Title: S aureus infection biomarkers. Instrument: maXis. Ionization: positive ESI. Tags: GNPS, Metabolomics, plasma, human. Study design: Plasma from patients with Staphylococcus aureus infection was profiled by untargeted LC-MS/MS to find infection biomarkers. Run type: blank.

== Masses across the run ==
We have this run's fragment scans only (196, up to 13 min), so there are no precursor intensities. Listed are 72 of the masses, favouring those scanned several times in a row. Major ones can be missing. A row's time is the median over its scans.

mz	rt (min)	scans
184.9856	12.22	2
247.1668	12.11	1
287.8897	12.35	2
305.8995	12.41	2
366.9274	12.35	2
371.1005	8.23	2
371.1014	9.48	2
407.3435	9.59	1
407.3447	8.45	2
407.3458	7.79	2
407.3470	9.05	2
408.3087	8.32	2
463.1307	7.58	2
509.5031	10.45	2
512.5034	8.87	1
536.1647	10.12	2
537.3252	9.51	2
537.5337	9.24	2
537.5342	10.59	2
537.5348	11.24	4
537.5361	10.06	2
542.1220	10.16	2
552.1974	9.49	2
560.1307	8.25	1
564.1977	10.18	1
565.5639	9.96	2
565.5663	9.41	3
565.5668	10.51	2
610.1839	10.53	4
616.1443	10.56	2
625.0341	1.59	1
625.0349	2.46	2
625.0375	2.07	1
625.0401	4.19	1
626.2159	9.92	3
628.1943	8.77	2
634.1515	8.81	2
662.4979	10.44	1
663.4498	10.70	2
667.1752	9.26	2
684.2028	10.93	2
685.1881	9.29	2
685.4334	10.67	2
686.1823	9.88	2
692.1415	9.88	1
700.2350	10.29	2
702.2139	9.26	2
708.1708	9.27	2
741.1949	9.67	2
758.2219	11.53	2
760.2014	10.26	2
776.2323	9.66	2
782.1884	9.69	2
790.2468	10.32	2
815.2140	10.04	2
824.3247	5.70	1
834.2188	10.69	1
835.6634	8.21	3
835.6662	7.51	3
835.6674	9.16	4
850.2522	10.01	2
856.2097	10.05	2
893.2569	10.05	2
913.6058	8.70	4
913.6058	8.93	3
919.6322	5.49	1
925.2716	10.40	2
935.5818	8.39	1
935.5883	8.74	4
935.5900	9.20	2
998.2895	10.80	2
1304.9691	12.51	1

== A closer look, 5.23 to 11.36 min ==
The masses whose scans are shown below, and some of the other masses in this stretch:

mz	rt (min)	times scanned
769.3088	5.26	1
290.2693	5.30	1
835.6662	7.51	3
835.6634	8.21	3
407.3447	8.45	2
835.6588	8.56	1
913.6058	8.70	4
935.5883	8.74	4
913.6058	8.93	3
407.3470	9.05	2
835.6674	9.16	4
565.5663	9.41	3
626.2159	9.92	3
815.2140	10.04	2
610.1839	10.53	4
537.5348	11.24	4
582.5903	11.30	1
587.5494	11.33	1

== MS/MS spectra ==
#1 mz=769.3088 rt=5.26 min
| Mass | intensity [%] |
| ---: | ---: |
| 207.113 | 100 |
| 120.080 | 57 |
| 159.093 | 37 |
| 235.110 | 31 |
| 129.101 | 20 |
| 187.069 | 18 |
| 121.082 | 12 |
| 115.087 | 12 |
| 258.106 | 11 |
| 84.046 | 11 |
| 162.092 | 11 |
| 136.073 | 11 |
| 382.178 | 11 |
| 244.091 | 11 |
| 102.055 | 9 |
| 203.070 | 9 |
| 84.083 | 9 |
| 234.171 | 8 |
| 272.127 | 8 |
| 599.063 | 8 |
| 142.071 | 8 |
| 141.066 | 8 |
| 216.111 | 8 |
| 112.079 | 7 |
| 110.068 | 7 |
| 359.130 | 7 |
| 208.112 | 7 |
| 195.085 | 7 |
Low-mass fragments fit 115.087 C5H11N2O+, 102.055 C4H8NO2+.

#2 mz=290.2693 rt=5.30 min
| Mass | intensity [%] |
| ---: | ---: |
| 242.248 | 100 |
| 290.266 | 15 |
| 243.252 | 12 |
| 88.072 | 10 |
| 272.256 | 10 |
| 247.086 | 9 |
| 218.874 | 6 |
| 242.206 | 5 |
Tentative composition C16H36NO3+. A better scan would help confirm this.

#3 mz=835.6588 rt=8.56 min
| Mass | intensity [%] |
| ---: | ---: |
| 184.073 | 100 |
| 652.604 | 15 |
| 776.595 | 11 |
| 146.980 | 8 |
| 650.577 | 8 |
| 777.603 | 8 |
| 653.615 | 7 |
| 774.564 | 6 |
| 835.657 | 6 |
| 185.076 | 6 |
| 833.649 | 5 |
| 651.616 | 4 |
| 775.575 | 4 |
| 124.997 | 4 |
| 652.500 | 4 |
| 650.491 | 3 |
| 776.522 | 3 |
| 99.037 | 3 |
Tentative composition C47H93N2NaO6P+. A better scan would help confirm this.

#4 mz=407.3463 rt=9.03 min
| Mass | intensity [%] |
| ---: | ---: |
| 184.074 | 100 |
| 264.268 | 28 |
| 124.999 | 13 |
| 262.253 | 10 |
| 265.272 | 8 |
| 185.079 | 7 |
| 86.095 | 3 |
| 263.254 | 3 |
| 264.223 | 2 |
Formula candidates: C21H47N2O5+ 0.12.

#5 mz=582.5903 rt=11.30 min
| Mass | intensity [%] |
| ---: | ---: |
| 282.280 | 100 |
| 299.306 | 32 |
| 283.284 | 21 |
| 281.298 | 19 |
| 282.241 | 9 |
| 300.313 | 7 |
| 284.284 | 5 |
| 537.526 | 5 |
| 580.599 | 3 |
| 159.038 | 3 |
[M+NH4]+ of C36H72N2O2; probably N-[2-(hexadecanoylamino)ethyl]octadecanamide, CCCCCCCCCCCCCCCCCC(=O)NCCNC(=O)CCCCCCCCCCCCCCC or a near isomer.

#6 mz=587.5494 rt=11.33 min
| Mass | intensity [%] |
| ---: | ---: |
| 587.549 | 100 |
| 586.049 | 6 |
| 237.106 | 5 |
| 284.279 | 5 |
Appears at about the same time as scan 5, and together they fit one molecule, C36H72N2O2, as [M+NH4]+ there and [M+Na]+ here. So this ion is probably C36H72N2NaO2+.

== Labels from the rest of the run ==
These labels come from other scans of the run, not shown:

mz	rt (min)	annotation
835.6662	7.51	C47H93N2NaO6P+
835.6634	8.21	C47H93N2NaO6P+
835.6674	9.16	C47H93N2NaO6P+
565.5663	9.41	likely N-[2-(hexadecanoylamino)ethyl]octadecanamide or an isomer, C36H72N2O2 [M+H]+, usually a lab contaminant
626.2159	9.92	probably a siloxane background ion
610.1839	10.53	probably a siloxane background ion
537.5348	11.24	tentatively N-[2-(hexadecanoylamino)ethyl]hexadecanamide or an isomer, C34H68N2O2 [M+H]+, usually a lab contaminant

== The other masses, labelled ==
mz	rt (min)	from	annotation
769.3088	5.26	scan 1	unknown
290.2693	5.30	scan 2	tentatively C16H36NO3+
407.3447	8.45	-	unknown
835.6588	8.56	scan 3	tentatively C47H93N2NaO6P+
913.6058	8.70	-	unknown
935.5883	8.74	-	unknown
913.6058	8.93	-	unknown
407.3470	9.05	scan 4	unknown
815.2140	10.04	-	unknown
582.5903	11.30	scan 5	likely N-[2-(hexadecanoylamino)ethyl]octadecanamide or an isomer, C36H72N2O2 [M+NH4]+, usually a lab contaminant
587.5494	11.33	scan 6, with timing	probably [M+Na]+ of the molecule that gives 582.5903 (likely N-[2-(hexadecanoylamino)ethyl]octadecanamide or an isomer), usually a lab contaminant

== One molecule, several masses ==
- At 11.30 min, 2 masses probably come from one molecule, likely N-[2-(hexadecanoylamino)ethyl]octadecanamide or an isomer (C36H72N2O2), usually a lab contaminant: 582.5903 [M+NH4]+ and 587.5494 [M+Na]+.